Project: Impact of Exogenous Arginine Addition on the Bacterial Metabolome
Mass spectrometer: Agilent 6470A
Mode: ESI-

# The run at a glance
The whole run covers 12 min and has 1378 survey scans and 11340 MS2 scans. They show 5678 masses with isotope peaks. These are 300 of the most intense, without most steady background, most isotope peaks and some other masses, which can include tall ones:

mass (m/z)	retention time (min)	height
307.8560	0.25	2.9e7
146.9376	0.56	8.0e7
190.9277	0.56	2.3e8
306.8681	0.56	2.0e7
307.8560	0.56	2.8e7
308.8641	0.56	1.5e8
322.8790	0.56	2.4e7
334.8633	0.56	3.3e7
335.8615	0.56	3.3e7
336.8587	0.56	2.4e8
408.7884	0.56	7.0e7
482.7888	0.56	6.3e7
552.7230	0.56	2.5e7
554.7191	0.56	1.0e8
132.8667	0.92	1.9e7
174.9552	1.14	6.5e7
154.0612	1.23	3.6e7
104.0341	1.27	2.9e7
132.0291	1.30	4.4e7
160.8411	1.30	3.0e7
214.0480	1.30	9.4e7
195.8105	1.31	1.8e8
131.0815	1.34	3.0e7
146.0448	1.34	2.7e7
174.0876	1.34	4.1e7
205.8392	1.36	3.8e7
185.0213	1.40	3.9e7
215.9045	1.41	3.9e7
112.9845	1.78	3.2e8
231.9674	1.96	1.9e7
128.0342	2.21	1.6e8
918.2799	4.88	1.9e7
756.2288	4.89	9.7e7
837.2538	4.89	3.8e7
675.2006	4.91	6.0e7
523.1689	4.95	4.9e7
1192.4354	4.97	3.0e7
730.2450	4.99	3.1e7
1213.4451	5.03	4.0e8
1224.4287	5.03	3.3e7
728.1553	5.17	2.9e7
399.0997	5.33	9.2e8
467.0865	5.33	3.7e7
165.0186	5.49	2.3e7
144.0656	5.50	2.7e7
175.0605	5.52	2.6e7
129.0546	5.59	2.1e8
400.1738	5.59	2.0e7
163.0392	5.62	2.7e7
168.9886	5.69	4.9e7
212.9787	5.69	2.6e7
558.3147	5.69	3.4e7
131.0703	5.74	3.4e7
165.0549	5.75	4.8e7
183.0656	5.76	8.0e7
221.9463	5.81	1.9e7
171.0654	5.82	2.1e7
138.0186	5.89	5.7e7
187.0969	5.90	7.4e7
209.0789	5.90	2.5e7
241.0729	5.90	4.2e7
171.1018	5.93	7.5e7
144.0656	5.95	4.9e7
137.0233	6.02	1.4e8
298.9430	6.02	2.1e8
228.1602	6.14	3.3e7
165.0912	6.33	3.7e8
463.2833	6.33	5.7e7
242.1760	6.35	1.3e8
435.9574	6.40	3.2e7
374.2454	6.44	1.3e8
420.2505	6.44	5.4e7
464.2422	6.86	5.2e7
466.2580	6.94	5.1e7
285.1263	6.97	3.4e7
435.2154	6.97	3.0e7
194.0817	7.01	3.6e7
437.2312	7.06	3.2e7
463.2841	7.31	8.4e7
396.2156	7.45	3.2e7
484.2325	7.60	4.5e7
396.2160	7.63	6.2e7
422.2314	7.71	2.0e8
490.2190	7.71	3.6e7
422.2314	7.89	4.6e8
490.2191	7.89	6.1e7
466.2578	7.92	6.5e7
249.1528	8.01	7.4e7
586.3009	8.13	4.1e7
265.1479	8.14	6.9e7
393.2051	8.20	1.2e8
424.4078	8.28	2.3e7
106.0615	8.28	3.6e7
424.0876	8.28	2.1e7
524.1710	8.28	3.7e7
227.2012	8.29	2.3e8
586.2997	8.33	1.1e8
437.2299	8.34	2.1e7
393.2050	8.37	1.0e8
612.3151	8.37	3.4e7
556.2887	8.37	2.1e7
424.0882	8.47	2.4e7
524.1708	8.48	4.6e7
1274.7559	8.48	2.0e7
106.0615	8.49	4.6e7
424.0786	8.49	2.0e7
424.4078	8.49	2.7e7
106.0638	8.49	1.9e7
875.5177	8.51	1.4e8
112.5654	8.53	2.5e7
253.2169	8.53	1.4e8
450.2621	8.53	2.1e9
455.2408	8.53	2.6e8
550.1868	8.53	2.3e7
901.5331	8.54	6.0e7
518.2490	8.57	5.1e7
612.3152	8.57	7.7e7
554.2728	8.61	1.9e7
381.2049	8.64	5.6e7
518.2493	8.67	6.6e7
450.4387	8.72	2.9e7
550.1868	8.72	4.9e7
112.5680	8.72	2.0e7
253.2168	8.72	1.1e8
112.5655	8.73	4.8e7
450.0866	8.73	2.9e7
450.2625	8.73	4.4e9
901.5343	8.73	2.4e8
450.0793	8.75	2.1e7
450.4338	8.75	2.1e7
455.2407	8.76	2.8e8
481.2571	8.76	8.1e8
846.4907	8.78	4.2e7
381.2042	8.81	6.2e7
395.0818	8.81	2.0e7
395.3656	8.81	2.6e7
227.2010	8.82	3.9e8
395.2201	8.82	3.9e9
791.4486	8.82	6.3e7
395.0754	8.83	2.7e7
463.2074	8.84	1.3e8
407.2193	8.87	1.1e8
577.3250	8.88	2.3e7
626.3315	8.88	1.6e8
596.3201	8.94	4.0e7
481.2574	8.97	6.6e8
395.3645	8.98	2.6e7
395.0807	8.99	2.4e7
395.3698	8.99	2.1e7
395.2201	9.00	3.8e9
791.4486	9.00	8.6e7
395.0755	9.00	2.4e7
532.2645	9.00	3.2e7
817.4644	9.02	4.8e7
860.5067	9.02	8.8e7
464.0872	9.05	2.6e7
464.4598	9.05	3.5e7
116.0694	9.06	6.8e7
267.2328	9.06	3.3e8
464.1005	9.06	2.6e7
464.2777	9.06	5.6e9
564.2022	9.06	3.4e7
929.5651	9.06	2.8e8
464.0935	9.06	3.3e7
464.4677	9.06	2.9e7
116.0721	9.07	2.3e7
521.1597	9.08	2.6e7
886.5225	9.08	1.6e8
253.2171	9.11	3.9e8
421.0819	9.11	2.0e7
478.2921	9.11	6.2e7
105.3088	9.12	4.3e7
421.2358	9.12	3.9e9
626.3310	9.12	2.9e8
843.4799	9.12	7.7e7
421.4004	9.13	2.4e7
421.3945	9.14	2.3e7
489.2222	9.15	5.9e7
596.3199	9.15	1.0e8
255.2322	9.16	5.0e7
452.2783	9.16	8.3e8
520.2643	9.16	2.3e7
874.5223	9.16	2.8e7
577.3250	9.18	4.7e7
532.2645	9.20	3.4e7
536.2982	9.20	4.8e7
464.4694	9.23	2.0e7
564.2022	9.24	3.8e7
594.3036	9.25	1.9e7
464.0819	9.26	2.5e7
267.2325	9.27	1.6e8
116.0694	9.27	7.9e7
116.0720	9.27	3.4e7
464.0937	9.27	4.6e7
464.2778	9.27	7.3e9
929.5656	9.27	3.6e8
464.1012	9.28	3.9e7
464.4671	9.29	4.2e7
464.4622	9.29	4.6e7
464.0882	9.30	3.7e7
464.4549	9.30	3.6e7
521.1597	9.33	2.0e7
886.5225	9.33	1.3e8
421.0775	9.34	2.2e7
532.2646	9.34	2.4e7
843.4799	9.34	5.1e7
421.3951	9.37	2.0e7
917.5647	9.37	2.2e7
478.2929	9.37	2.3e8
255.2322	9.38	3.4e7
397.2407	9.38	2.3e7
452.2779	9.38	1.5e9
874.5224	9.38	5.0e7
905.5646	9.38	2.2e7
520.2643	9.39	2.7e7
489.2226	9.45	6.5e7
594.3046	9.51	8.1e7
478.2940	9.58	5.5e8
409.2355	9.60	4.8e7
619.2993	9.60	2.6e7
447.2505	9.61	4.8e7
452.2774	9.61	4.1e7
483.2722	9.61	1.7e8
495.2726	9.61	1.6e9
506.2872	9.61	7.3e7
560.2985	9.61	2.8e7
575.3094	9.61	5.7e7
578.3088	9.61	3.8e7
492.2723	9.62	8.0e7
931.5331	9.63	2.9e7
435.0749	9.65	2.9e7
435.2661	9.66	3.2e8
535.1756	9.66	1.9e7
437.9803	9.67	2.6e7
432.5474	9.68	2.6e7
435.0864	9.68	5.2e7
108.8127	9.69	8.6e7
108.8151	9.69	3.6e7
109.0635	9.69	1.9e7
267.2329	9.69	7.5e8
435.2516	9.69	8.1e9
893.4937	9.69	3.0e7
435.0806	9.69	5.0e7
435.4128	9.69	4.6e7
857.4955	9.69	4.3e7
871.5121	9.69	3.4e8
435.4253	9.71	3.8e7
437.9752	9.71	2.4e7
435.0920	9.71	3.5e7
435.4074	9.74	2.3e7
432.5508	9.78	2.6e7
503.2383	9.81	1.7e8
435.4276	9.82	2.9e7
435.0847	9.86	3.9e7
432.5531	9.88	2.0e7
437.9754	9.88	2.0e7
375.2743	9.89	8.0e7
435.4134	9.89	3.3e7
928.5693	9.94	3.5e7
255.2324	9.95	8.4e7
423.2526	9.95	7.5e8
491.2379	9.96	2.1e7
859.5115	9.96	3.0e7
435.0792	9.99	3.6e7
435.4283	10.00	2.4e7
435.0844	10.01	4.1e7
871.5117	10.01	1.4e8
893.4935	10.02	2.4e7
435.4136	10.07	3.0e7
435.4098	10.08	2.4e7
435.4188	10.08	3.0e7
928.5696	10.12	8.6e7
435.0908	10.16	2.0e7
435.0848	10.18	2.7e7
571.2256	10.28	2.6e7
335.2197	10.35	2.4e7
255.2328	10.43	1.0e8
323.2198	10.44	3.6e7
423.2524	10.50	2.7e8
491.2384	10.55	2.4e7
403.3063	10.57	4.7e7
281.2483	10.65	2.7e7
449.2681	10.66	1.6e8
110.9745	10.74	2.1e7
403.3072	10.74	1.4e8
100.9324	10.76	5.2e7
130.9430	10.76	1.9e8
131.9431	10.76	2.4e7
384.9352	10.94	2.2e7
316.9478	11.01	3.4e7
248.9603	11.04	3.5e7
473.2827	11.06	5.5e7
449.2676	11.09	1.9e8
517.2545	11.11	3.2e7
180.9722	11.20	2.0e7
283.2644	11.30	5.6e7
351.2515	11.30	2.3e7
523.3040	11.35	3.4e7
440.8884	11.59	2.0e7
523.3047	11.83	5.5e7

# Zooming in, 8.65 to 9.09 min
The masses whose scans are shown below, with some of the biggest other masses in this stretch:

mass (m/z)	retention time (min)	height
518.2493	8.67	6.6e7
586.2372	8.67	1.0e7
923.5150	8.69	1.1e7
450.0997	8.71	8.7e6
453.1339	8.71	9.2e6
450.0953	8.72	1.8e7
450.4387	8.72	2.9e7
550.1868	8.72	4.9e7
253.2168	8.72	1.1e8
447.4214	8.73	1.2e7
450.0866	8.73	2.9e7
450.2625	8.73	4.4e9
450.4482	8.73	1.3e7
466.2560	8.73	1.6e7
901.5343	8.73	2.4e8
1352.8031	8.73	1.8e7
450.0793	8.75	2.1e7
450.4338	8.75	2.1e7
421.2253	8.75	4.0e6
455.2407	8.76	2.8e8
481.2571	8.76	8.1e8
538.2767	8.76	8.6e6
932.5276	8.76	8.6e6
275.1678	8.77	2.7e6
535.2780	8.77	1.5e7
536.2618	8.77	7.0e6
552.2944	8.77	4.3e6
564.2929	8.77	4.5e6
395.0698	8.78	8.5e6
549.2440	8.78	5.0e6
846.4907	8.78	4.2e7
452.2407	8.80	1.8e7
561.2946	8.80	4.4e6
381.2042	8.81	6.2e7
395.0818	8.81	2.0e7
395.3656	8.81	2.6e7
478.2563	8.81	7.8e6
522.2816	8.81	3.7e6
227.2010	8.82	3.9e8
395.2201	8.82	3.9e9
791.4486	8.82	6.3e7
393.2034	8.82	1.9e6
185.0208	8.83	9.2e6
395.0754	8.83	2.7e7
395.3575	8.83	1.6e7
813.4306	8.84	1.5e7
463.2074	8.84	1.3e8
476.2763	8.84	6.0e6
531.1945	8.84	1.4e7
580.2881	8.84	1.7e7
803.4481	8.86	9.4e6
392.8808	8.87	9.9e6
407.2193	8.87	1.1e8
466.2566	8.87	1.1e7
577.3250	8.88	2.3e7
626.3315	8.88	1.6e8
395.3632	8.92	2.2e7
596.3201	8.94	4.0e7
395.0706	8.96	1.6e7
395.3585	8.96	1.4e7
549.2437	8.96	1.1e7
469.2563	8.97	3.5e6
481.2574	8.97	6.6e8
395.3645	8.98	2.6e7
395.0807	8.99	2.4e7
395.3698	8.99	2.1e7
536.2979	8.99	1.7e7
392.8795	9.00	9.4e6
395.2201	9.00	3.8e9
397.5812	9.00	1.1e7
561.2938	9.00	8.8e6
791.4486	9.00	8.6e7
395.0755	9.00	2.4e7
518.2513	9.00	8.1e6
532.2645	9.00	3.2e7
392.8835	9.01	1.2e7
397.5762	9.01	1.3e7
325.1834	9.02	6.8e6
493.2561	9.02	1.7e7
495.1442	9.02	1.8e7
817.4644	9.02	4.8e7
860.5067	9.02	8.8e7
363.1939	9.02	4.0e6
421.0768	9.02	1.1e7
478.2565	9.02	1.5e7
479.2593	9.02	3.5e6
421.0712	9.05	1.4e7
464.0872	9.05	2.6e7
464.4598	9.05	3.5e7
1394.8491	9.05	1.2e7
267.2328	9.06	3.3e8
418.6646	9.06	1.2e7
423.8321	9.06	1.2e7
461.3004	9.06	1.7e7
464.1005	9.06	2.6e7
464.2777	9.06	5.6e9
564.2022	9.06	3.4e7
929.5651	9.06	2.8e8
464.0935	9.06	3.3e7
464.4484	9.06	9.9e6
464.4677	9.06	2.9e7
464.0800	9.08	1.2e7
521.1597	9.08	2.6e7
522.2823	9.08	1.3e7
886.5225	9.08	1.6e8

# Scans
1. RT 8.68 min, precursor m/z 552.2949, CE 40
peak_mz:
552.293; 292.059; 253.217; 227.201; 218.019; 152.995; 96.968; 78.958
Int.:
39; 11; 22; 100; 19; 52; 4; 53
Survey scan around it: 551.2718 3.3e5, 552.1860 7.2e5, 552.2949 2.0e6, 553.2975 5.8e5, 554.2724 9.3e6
Best ion formula, uncertain: C25H47NO10P-.
Annotated peaks:
- 552.293 C25H47NO10P- precursor
- 253.217 C16H29O2-
- 227.201 C14H27O2-
- 152.995 C3H6O5P-
- 96.968 H2O4P-
- 78.958 O3P-

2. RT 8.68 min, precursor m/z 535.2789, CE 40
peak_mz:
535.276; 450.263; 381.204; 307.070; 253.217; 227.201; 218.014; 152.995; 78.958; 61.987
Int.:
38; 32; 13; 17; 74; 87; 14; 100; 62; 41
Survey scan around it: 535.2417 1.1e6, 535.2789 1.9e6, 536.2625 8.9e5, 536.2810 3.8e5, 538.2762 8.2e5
Candidate ion formulas, none certain: C24H44N2O9P- 0.14. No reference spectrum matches.

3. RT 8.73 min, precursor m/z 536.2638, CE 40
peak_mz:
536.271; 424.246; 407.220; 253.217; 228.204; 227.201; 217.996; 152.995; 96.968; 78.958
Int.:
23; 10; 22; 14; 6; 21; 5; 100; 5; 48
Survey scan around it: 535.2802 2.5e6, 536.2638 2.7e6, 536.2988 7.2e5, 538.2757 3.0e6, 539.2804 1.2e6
Probably PS 18:1, C24H44NO10P, as [M-H]-.
Annotated peaks:
- 424.246 C19H39NO7P- (loss of C5H4O3)
- 407.220 C19H36O7P- (loss of C5H7NO3)
- 253.217 C16H29O2-
- 227.201 C14H27O2-
- 152.995 C3H6O5P-
- 96.968 H2O4P-
- 78.958 O3P-

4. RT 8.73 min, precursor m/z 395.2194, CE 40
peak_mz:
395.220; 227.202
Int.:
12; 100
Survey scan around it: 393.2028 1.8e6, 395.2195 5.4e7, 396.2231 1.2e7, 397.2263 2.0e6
Likely formula C18H37O7P ([M-H]-, ion C18H36O7P-). Likely class: Glycerophospholipids.
Annotated peaks:
- 395.220 C18H36O7P- precursor
- 227.202 C14H27O2- (loss of C4H9O5P)
Candidates for C18H37O7P [M-H]-, with the chance of each:
- CCCCCCCCCCCCCC(=O)OCC(O)COP(=O)(O)OC (in silico) 0.14
- (2-methoxy-3-phosphonooxypropyl) tetradecanoate, CCCCCCCCCCCCCC(=O)OCC(COP(=O)(O)O)OC 0.05
- CCCCCCCCCCCCCC(=O)OC(CO)COP(=O)(O)OC (in silico) 0.04
- other 0.77

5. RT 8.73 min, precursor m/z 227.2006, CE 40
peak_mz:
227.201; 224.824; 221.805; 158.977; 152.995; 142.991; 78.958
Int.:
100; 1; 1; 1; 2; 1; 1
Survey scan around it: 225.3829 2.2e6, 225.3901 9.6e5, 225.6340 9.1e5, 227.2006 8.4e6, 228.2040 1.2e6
Comes out with scan 4, which has this ion among its fragments, so it may be a piece broken off in the ion source. From this scan alone: Best ion formula, uncertain: C14H27O2-. Possibly formed in the source.

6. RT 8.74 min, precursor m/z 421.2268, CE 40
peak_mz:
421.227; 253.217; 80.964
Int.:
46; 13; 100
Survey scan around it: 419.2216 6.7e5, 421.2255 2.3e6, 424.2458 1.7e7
Likely formula C20H38O7S ([M-H]-, ion C20H37O7S-). Likely class: Fatty Acyls.
Annotated peaks:
- 421.227 C20H37O7S- precursor
- 253.217 C16H29O2- (loss of C4H8O5S)
- 80.964 HO3S-

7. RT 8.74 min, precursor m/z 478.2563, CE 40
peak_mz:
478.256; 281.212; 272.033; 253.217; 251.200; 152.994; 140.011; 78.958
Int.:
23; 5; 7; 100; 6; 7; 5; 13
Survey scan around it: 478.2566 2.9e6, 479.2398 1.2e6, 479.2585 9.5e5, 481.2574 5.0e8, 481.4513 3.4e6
Likely formula C22H42NO8P ([M-H]-, ion C22H41NO8P-). A better scan would help confirm this.
Annotated peaks:
- 478.256 C22H41NO8P- precursor
- 253.217 C16H29O2-
- 251.200 C16H27O2-
- 152.994 C3H6O5P-
- 140.011 C2H7NO4P-
- 78.958 O3P-
Candidates for C22H42NO8P [M-H]-, with the chance of each:
- CCCCCCC=CCCCCCCCC(=O)OCCCOP(=O)(O)OCC(N)C(=O)O 0.06
- CCCCCCC=CCCCCCCCC(=O)OCC(O)COP(=O)(O)OCCNC=O (in silico) 0.03
- CCCCCC=CCCCCCCCC(=O)NCCOP(=O)(O)OCC(O)COC(C)=O 0.03
- CCCCC=CCCCCCCCC(=O)NCCOP(=O)(O)OCC(O)COC(=O)CC 0.03
- other 0.85

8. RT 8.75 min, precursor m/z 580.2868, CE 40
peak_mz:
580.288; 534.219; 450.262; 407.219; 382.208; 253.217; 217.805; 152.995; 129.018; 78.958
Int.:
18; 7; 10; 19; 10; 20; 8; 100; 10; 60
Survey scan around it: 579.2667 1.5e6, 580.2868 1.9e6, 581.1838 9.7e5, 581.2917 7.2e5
Likely formula C26H48NO11P ([M-H]-, ion C26H47NO11P-). Likely class: Glycerophospholipids.
Annotated peaks:
- 580.288 C26H47NO11P- precursor
- 450.262 C21H41NO7P- (loss of C5H6O4)
- 407.219 C19H36O7P- (loss of C7H11NO4)
- 253.217 C16H29O2-
- 152.995 C3H6O5P-
- 129.018 C5H5O4-
- 78.958 O3P-

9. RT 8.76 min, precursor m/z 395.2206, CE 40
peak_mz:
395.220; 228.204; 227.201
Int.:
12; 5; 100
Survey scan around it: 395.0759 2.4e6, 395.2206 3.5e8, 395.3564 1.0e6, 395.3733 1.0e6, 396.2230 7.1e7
Likely formula C18H37O7P ([M-H]-, ion C18H36O7P-). Likely class: Glycerophospholipids.
Annotated peaks:
- 395.220 C18H36O7P- precursor
- 227.201 C14H27O2- (loss of C4H9O5P)
Candidates for C18H37O7P [M-H]-, with the chance of each:
- CCCCCCCCCCCCCC(=O)OCC(O)COP(=O)(O)OC (in silico) 0.14
- (2-methoxy-3-phosphonooxypropyl) tetradecanoate, CCCCCCCCCCCCCC(=O)OCC(COP(=O)(O)O)OC 0.05
- CCCCCCCCCCCCCC(=O)OC(CO)COP(=O)(O)OC (in silico) 0.04
- other 0.77

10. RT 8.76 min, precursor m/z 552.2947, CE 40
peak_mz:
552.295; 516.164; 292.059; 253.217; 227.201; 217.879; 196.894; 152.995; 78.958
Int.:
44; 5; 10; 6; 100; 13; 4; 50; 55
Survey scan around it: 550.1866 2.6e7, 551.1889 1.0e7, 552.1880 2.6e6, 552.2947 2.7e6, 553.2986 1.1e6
Best ion formula, uncertain: C25H47NO10P-.
Annotated peaks:
- 552.295 C25H47NO10P- precursor
- 253.217 C16H29O2-
- 227.201 C14H27O2-
- 152.995 C3H6O5P-
- 78.958 O3P-

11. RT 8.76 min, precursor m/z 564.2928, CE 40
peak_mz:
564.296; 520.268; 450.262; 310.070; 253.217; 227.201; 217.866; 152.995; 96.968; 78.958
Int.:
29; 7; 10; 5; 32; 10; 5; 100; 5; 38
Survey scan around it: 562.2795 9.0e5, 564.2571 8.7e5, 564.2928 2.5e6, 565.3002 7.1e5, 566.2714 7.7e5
Probably PS 20:1, C26H48NO10P, as [M-H]-.
Annotated peaks:
- 564.296 C26H47NO10P- precursor
- 450.262 C21H41NO7P- (loss of C5H6O3)
- 253.217 C16H29O2-
- 227.201 C14H27O2-
- 152.995 C3H6O5P-
- 96.968 H2O4P-
- 78.958 O3P-

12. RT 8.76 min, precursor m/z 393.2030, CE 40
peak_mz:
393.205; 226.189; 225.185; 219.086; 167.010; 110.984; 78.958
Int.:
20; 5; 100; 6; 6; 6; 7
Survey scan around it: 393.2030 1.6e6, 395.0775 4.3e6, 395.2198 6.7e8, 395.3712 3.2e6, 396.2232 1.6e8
Likely formula C18H35O7P ([M-H]-, ion C18H34O7P-). Likely class: Glycerophospholipids.
Annotated peaks:
- 393.205 C18H34O7P- precursor
- 225.185 C14H25O2- (loss of C4H9O5P)
- 167.010 C4H8O5P-
- 110.984 CH4O4P-
- 78.958 O3P-
Candidates for C18H35O7P [M-H]-, with the chance of each:
- CCCCC=CCCCCCCCC(=O)OCC(O)COP(=O)(O)OC (in silico) 0.11
- CCCCC=CCCCCCCCC(=O)OC(CO)COP(=O)(O)OC (in silico) 0.07
- other 0.82

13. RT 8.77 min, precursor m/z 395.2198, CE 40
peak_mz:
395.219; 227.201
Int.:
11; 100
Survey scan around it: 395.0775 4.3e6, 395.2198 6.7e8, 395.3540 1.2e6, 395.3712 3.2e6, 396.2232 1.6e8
Likely formula C18H37O7P ([M-H]-, ion C18H36O7P-). Likely class: Glycerophospholipids.
Annotated peaks:
- 395.219 C18H36O7P- precursor
- 227.201 C14H27O2- (loss of C4H9O5P)
Candidates for C18H37O7P [M-H]-, with the chance of each:
- CCCCCCCCCCCCCC(=O)OCC(O)COP(=O)(O)OC (in silico) 0.14
- (2-methoxy-3-phosphonooxypropyl) tetradecanoate, CCCCCCCCCCCCCC(=O)OCC(COP(=O)(O)O)OC 0.05
- CCCCCCCCCCCCCC(=O)OC(CO)COP(=O)(O)OC (in silico) 0.04
- other 0.77

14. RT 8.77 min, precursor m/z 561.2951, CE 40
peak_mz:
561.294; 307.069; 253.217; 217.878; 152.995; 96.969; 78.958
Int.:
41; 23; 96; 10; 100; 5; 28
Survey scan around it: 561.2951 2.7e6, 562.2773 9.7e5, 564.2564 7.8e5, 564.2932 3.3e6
Best ion formula, uncertain: C26H46N2O9P-.
Annotated peaks:
- 561.294 C26H46N2O9P- precursor
- 253.217 C16H29O2-
- 152.995 C3H6O5P-
- 96.969 H2O4P-
- 78.958 O3P-

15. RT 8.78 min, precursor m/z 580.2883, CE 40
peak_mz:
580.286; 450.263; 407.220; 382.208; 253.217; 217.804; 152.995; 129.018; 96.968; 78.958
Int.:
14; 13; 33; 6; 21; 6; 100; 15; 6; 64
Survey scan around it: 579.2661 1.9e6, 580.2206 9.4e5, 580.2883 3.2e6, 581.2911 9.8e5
Likely formula C26H48NO11P ([M-H]-, ion C26H47NO11P-). Likely class: Glycerophospholipids.
Annotated peaks:
- 580.286 C26H47NO11P- precursor
- 450.263 C21H41NO7P- (loss of C5H6O4)
- 407.220 C19H36O7P- (loss of C7H11NO4)
- 253.217 C16H29O2-
- 152.995 C3H6O5P-
- 129.018 C5H5O4-
- 96.968 H2O4P-
- 78.958 O3P-

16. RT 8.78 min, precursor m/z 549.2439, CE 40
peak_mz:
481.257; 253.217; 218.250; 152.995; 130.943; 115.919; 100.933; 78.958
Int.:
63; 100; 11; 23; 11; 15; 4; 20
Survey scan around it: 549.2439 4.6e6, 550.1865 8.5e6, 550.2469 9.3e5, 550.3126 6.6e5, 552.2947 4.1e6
Probably LPA 18:1, C21H41O7P, as [M+CF3COO]-. This ion alone may not settle the call.
Annotated peaks:
- 253.217 C16H29O2-
- 78.958 O3P-

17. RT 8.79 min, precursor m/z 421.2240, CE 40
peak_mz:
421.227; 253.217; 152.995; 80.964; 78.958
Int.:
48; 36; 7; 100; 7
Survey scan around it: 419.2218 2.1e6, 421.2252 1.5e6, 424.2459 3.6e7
[M-H]- of C20H38O7S; a weak lead is Docusate, CCCCC(CC)COC(=O)CC(C(=O)OCC(CC)CCCC)S(=O)(=O)O or something close to it.
Annotated peaks:
- 421.227 C20H37O7S- precursor
- 253.217 C16H29O2- (loss of C4H8O5S)
- 80.964 HO3S-
Candidates for C20H38O7S [M-H]-, with the chance of each:
- Docusate, CCCCC(CC)COC(=O)CC(C(=O)OCC(CC)CCCC)S(=O)(=O)O 0.45
- other 0.55

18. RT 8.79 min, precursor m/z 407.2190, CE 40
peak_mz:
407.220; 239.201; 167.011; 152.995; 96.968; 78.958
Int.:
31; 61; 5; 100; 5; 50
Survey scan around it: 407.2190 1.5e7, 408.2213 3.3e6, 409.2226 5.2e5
A weak lead: LPA 16:1, C19H37O7P, [M-H]-.
Annotated peaks:
- 407.220 C19H36O7P- precursor
- 239.201 C15H27O2- (loss of C4H9O5P)
- 167.011 C4H8O5P-
- 152.995 C3H6O5P-
- 96.968 H2O4P-
- 78.958 O3P-

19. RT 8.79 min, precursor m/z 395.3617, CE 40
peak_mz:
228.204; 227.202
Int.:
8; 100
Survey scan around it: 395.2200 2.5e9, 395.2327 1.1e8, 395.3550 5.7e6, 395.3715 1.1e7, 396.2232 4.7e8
Candidate ion formulas, none certain: C24H47N2O2- 0.14. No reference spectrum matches.

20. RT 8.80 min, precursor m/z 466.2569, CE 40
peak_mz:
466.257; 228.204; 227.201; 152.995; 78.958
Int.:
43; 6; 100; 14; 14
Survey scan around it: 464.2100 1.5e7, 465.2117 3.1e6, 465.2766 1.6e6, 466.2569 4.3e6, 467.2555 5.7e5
Likely formula C21H42NO8P ([M-H]-, ion C21H41NO8P-). Likely class: Glycerophospholipids.
Annotated peaks:
- 466.257 C21H41NO8P- precursor
- 227.201 C14H27O2-
- 152.995 C3H6O5P-
- 78.958 O3P-

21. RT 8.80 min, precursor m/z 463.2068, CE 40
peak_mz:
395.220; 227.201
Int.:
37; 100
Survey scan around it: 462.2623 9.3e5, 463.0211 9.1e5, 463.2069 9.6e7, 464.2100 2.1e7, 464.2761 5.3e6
Comes out with scan 4, and together they fit one molecule, C18H37O7P, as [M-H]- there and [M-H+HCOONa]- here. That would make the ion C19H37NaO9P-.
Annotated peaks:
- 395.220 C18H36O7P- (loss of CHNaO2)
- 227.201 C14H27O2-

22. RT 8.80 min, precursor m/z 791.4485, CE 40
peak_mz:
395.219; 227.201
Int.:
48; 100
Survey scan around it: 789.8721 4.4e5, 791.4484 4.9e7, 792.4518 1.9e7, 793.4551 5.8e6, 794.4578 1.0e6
Elutes with scan 4, and together they fit one molecule, C18H37O7P, as [M-H]- there and [2M-H]- here. The ion is then C36H73O14P2-.
Annotated peaks:
- 227.201 C14H27O2-

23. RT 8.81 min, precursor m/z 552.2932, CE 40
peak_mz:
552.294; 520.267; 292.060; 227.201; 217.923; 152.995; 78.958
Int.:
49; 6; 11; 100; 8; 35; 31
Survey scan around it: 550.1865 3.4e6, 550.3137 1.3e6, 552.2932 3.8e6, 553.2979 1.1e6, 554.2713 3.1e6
Best ion formula, uncertain: C25H47NO10P-.
Annotated peaks:
- 552.294 C25H47NO10P- precursor
- 520.267 C24H43NO9P- (loss of CH4O)
- 227.201 C14H27O2-
- 152.995 C3H6O5P-
- 78.958 O3P-

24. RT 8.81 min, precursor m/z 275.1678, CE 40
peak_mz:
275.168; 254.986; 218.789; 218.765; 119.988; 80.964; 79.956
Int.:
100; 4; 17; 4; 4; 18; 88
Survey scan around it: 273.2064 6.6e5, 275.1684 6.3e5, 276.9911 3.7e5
Likely formula C14H28O3S ([M-H]-, ion C14H27O3S-). Likely class: Organic sulfonic acids and derivatives.
Annotated peaks:
- 275.168 C14H27O3S- precursor
- 80.964 HO3S- (loss of C14H26)
Candidates for C14H28O3S [M-H]-, with the chance of each:
- tetradec-1-ene-1-sulfonic acid, CCCCCCCCCCCCC=CS(=O)(=O)O 0.44
- other 0.56

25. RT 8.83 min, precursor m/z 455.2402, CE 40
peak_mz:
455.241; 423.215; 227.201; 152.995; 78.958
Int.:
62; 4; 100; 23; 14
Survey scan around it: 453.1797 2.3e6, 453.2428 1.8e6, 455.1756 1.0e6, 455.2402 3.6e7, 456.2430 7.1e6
Level 3: LPG 14:0 | C20H41O9P | [M-H]-.
Annotated peaks:
- 455.241 C20H40O9P- precursor
- 423.215 C19H36O8P- (loss of CH4O)
- 227.201 C14H27O2-
- 152.995 C3H6O5P-
- 78.958 O3P-

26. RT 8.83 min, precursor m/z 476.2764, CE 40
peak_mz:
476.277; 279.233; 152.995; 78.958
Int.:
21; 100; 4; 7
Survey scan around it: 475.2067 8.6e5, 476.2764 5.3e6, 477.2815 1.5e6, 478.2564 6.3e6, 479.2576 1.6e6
Lipid: LPE 18:2 (C23H44NO7P, [M-H]-). The chain is known only by its carbons and double bonds.
Annotated peaks:
- 476.277 C23H43NO7P- precursor
- 279.233 C18H31O2- (loss of C5H12NO5P)
- 152.995 C3H6O5P-
- 78.958 O3P-

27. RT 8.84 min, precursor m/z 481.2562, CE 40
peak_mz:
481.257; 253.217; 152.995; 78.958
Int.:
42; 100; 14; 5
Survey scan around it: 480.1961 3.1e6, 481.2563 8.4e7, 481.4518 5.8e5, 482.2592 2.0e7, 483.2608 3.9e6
Elutes with scan 16, and the two masses fit one molecule, C21H41O7P, as [M+CF3COO]- there and [M+HCOO]- here. Without that clue: Lipid: LPG 16:1 (C22H43O9P, [M-H]-). Double-bond position and branching are not determined.
Annotated peaks:
- 481.257 C22H42O9P- precursor
- 253.217 C16H29O2-
- 152.995 C3H6O5P-
- 78.958 O3P-

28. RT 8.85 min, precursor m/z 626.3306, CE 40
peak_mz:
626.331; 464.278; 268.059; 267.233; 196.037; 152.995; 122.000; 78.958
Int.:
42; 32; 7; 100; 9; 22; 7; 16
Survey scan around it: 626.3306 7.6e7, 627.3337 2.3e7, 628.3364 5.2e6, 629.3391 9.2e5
Likely formula C28H54NO12P ([M-H]-, ion C28H53NO12P-). Likely class: Glycerophospholipids.
Annotated peaks:
- 626.331 C28H53NO12P- precursor
- 464.278 C22H43NO7P- (loss of C6H10O5)
- 267.233 C17H31O2-
- 196.037 C5H11NO5P-
- 152.995 C3H6O5P-
- 122.000 C2H5NO3P-
- 78.958 O3P-

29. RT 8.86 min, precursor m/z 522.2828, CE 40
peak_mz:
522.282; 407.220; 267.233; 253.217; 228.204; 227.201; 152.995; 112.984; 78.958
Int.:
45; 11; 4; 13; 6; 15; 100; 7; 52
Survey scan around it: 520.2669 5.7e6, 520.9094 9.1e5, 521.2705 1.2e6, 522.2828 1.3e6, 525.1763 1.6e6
Ion formula C24H45NO9P-; adduct and structure open. Likely class: Glycerophospholipids.
Annotated peaks:
- 522.282 C24H45NO9P- precursor
- 267.233 C17H31O2-
- 253.217 C16H29O2-
- 227.201 C14H27O2-
- 152.995 C3H6O5P-
- 78.958 O3P-

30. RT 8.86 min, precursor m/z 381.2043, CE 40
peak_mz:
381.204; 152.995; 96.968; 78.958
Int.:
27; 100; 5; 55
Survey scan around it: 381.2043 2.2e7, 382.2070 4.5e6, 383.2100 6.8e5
Ion formula C17H34O7P-; adduct and structure open. Likely class: Glycerophospholipids.
Annotated peaks:
- 381.204 C17H34O7P- precursor
- 152.995 C3H6O5P-
- 96.968 H2O4P-
- 78.958 O3P-

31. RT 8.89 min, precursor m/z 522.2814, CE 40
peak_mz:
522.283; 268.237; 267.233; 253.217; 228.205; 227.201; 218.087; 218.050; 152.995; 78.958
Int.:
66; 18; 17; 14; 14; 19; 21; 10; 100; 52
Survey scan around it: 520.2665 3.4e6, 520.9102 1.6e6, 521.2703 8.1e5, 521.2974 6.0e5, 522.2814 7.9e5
Ion formula C24H45NO9P-; adduct and structure open. Likely class: Glycerophospholipids.
Annotated peaks:
- 522.283 C24H45NO9P- precursor
- 267.233 C17H31O2-
- 253.217 C16H29O2-
- 227.201 C14H27O2-
- 152.995 C3H6O5P-
- 78.958 O3P-

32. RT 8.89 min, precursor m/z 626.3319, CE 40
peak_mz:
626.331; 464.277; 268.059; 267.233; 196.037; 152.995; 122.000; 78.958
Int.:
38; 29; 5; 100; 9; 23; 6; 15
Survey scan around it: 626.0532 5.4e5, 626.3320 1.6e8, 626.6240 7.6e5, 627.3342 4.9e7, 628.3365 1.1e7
Likely formula C28H54NO12P ([M-H]-, ion C28H53NO12P-). Likely class: Glycerophospholipids.
Annotated peaks:
- 626.331 C28H53NO12P- precursor
- 464.277 C22H43NO7P- (loss of C6H10O5)
- 268.059 C15H10NO4-
- 267.233 C17H31O2-
- 196.037 C5H11NO5P-
- 152.995 C3H6O5P-
- 122.000 C2H5NO3P-
- 78.958 O3P-

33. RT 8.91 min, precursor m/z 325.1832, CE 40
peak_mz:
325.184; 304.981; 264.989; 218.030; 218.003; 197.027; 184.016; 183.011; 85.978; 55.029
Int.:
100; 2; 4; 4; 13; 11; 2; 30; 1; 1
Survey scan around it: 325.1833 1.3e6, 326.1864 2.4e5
Likely formula C18H30O3S ([M-H]-, ion C18H29O3S-). Likely class: Benzene and substituted derivatives.
Annotated peaks:
- 325.184 C18H29O3S- precursor
- 197.027 C9H9O3S- (loss of C9H20)
- 183.011 C8H7O3S- (loss of C10H22)
Candidates for C18H30O3S [M-H]-, with the chance of each:
- 4-dodecan-3-ylbenzenesulfonic acid, CCCCCCCCCC(CC)c1ccc(S(=O)(=O)O)cc1 0.11
- 4-dodecan-4-ylbenzenesulfonic acid, CCCCCCCCC(CCC)c1ccc(S(=O)(=O)O)cc1 0.03
- Dodecylbenzenesulfonic acid, CCCCCCCCCCCCc1ccc(S(=O)(=O)O)cc1 0.03
- other 0.83

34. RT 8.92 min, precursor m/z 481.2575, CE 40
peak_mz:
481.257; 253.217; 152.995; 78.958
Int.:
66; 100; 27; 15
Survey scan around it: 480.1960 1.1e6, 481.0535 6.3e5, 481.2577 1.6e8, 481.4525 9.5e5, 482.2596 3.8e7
Lipid: LPG 16:1 (C22H43O9P, [M-H]-). The chain is known only by its carbons and double bonds.
Annotated peaks:
- 481.257 C22H42O9P- precursor
- 253.217 C16H29O2-
- 152.995 C3H6O5P-
- 78.958 O3P-

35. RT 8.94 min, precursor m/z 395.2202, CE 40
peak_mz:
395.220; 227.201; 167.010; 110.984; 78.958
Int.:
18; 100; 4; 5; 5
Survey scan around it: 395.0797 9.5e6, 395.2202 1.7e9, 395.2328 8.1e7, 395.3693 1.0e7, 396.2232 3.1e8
Likely formula C18H37O7P ([M-H]-, ion C18H36O7P-). Likely class: Glycerophospholipids.
Annotated peaks:
- 395.220 C18H36O7P- precursor
- 227.201 C14H27O2- (loss of C4H9O5P)
- 167.010 C4H8O5P-
- 110.984 CH4O4P-
- 78.958 O3P-
Candidates for C18H37O7P [M-H]-, with the chance of each:
- CCCCCCCCCCCCCC(=O)OCC(O)COP(=O)(O)OC (in silico) 0.14
- (2-methoxy-3-phosphonooxypropyl) tetradecanoate, CCCCCCCCCCCCCC(=O)OCC(COP(=O)(O)O)OC 0.05
- CCCCCCCCCCCCCC(=O)OC(CO)COP(=O)(O)OC (in silico) 0.04
- other 0.77

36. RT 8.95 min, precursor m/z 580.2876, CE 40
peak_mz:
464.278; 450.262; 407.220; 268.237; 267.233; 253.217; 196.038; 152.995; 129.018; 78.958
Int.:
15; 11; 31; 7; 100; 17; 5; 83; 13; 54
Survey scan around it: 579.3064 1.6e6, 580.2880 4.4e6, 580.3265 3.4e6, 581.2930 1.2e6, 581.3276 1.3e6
Likely formula C26H48NO11P ([M-H]-, ion C26H47NO11P-). Likely class: Glycerophospholipids. A better scan would help confirm this.
Annotated peaks:
- 464.278 C22H43NO7P- (loss of C4H4O4)
- 450.262 C21H41NO7P- (loss of C5H6O4)
- 407.220 C19H36O7P- (loss of C7H11NO4)
- 267.233 C17H31O2-
- 253.217 C16H29O2-
- 196.038 C5H11NO5P-
- 152.995 C3H6O5P-
- 129.018 C5H5O4-
- 78.958 O3P-

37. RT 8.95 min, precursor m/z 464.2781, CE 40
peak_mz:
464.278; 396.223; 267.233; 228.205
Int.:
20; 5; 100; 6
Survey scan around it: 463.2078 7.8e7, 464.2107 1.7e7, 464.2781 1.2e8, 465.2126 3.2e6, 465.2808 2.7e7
[M-H]- of LPE 17:1, C22H44NO7P (rule-based lipid annotation). Double-bond position and branching are not determined.

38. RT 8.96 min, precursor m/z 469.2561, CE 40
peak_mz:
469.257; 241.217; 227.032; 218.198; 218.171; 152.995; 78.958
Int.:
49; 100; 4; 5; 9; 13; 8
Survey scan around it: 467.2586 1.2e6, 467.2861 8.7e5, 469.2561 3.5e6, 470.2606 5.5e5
Level 3: LPG 15:0 | C21H43O9P | [M-H]-. The spectrum gives chain length, not branching or attachment site.
Annotated peaks:
- 469.257 C21H42O9P- precursor
- 241.217 C15H29O2-
- 227.032 C6H12O7P-
- 152.995 C3H6O5P-
- 78.958 O3P-

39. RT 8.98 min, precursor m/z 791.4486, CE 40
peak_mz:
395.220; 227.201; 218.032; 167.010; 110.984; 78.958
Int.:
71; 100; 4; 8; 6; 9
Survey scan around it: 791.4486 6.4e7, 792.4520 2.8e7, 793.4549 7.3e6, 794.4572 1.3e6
Elutes with scan 35, and together they fit one molecule, C18H37O7P, as [M-H]- there and [2M-H]- here. The ion is then C36H73O14P2-.
Annotated peaks:
- 227.201 C14H27O2-
- 167.010 C4H8O5P-
- 110.984 CH4O4P-
- 78.958 O3P-

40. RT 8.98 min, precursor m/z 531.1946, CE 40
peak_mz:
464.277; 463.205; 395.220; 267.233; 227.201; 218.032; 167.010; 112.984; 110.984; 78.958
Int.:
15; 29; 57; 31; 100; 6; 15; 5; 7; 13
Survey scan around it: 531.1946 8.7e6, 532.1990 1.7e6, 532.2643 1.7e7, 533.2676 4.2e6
Candidate ion formulas, none certain: C19H36N2O13P- 0.13. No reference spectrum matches.

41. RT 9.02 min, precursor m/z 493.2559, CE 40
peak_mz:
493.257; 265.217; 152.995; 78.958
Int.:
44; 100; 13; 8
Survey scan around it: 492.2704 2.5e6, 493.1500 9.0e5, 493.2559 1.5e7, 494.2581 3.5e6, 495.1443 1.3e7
Lipid: LPG 17:2 (C23H43O9P, [M-H]-). Double-bond position and branching are not determined.
Annotated peaks:
- 493.257 C23H42O9P- precursor
- 265.217 C17H29O2-
- 152.995 C3H6O5P-
- 78.958 O3P-

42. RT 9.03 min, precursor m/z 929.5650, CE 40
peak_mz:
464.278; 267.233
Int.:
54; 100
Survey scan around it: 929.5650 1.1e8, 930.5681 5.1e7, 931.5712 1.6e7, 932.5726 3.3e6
Elutes with scan 37, and the two masses fit one molecule, C22H44NO7P, as [M-H]- there and [2M-H]- here. That would make the ion C44H87N2O14P2-.
Annotated peaks:
- 267.233 C17H31O2-

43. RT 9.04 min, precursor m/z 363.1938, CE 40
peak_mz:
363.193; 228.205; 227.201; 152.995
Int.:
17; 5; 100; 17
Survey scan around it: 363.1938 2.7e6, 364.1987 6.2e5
Ion formula C17H32O6P-; adduct and structure open. This ion alone may not settle the call.
Annotated peaks:
- 363.193 C17H32O6P- precursor
- 227.201 C14H27O2- (loss of C3H5O4P)
- 152.995 C3H6O5P-

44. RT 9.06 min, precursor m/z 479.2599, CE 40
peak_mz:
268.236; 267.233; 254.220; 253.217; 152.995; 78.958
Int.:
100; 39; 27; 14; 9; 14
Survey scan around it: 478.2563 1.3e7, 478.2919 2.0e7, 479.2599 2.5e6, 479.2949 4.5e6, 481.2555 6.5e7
Best ion formula, uncertain: C22H41NO8P-. What was isolated is the M+1 isotope of that ion. The spectrum may be mixed.

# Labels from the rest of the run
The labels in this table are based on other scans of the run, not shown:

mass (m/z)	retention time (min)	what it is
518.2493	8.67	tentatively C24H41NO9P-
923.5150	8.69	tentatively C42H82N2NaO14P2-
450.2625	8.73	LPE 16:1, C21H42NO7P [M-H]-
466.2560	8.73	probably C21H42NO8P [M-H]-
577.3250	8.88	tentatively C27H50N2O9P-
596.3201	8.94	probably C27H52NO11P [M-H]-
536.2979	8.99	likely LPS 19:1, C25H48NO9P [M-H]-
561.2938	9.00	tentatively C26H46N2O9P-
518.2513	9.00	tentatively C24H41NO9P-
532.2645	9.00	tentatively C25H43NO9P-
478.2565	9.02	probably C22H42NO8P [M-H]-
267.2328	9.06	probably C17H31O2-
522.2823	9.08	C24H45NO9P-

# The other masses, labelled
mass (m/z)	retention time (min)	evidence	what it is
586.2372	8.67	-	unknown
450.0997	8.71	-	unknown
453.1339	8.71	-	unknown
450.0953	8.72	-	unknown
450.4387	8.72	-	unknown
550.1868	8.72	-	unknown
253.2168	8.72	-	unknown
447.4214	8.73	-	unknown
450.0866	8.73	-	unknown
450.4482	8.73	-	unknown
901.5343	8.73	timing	probably [2M-H]- of the molecule that gives 450.2625 (LPE 16:1)
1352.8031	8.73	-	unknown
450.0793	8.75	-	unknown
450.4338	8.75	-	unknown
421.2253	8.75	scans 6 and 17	tentatively Docusate or an isomer, C20H38O7S [M-H]-, usually a lab contaminant
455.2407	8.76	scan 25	LPG 14:0, C20H41O9P [M-H]-
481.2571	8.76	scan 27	LPG 16:1, C22H43O9P [M-H]-
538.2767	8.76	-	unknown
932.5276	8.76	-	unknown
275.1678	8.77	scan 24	probably C14H28O3S [M-H]-
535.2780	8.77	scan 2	unknown
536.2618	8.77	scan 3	likely PS 18:1, C24H44NO10P [M-H]-
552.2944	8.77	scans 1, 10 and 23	tentatively C25H47NO10P-
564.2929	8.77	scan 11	likely PS 20:1, C26H48NO10P [M-H]-
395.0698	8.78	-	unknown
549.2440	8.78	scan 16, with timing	likely LPA 18:1, C21H41O7P [M+CF3COO]-, though it may just be [M-H+HCOONa]- of the molecule that gives 481.2571 (LPG 16:1)
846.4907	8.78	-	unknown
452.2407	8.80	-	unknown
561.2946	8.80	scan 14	tentatively C26H46N2O9P-
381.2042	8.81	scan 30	C17H34O7P-
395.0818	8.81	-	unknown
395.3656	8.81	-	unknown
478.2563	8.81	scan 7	probably C22H42NO8P [M-H]-
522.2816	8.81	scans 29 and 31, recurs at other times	C24H45NO9P- (perhaps background, or a peak's tail)
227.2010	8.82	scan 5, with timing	C14H27O2-, probably an in-source fragment of the molecule that gives 395.2201 (C18H37O7P)
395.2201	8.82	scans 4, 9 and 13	probably C18H37O7P [M-H]-
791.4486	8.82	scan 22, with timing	probably [2M-H]- of the molecule that gives 395.2201 (C18H37O7P)
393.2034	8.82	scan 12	probably C18H35O7P [M-H]-
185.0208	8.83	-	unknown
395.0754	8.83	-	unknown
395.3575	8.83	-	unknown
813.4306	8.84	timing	probably [2M+Na-2H]- of the molecule that gives 395.2201 (C18H37O7P)
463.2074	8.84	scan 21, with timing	probably [M-H+HCOONa]- of the molecule that gives 395.2201 (C18H37O7P)
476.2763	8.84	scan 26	LPE 18:2, C23H44NO7P [M-H]-
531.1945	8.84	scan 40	unknown
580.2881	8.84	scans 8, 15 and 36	probably C26H48NO11P [M-H]-
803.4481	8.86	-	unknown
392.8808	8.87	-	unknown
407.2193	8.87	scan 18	tentatively LPA 16:1, C19H37O7P [M-H]-
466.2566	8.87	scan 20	probably C21H42NO8P [M-H]-
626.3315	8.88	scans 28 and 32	probably C28H54NO12P [M-H]-
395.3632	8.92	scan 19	unknown
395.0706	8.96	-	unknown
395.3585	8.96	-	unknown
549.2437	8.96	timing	probably [M-H+HCOONa]- of the molecule that gives 481.2574 (LPG 16:1)
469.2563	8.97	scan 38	LPG 15:0, C21H43O9P [M-H]-
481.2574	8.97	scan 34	LPG 16:1, C22H43O9P [M-H]-
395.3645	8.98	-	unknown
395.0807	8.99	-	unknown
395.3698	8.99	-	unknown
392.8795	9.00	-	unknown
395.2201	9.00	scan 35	probably C18H37O7P [M-H]-
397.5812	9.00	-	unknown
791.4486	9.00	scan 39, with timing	probably [2M-H]- of the molecule that gives 395.2201 (C18H37O7P)
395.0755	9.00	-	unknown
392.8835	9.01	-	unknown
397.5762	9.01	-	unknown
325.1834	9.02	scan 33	probably C18H30O3S [M-H]-
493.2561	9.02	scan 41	LPG 17:2, C23H43O9P [M-H]-
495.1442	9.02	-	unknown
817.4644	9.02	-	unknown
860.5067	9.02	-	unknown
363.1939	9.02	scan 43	probably C17H32O6P-
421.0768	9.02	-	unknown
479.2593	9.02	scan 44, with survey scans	probably an isotope peak of 478.2565
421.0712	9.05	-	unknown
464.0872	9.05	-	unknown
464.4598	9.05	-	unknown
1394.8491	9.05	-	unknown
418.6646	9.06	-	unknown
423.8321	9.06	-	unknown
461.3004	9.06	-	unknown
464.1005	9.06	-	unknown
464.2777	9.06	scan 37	LPE 17:1, C22H44NO7P [M-H]-
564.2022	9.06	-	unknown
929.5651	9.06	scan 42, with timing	probably [2M-H]- of the molecule that gives 464.2777 (LPE 17:1)
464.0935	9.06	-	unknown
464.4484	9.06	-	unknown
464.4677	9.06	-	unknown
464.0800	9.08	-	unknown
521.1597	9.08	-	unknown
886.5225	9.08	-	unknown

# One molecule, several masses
- At 8.73 min, 2 masses probably come from one molecule, LPE 16:1 (C21H42NO7P): 450.2625 [M-H]- and 901.5343 [2M-H]-.
- At 8.82 min, 5 masses probably come from one molecule, C18H37O7P: 395.2201 [M-H]-, 463.2074 [M-H+HCOONa]-, 791.4486 [2M-H]-, 813.4306 [2M+Na-2H]- and 227.2010 fragment.
- At 8.97 min, 2 masses probably come from one molecule, LPG 16:1 (C22H43O9P): 481.2574 [M-H]- and 549.2437 [M-H+HCOONa]-.
- At 9.00 min, 2 masses probably come from one molecule, C18H37O7P: 395.2201 [M-H]- and 791.4486 [2M-H]-.
- At 9.06 min, 2 masses probably come from one molecule, LPE 17:1 (C22H44NO7P): 464.2777 [M-H]- and 929.5651 [2M-H]-.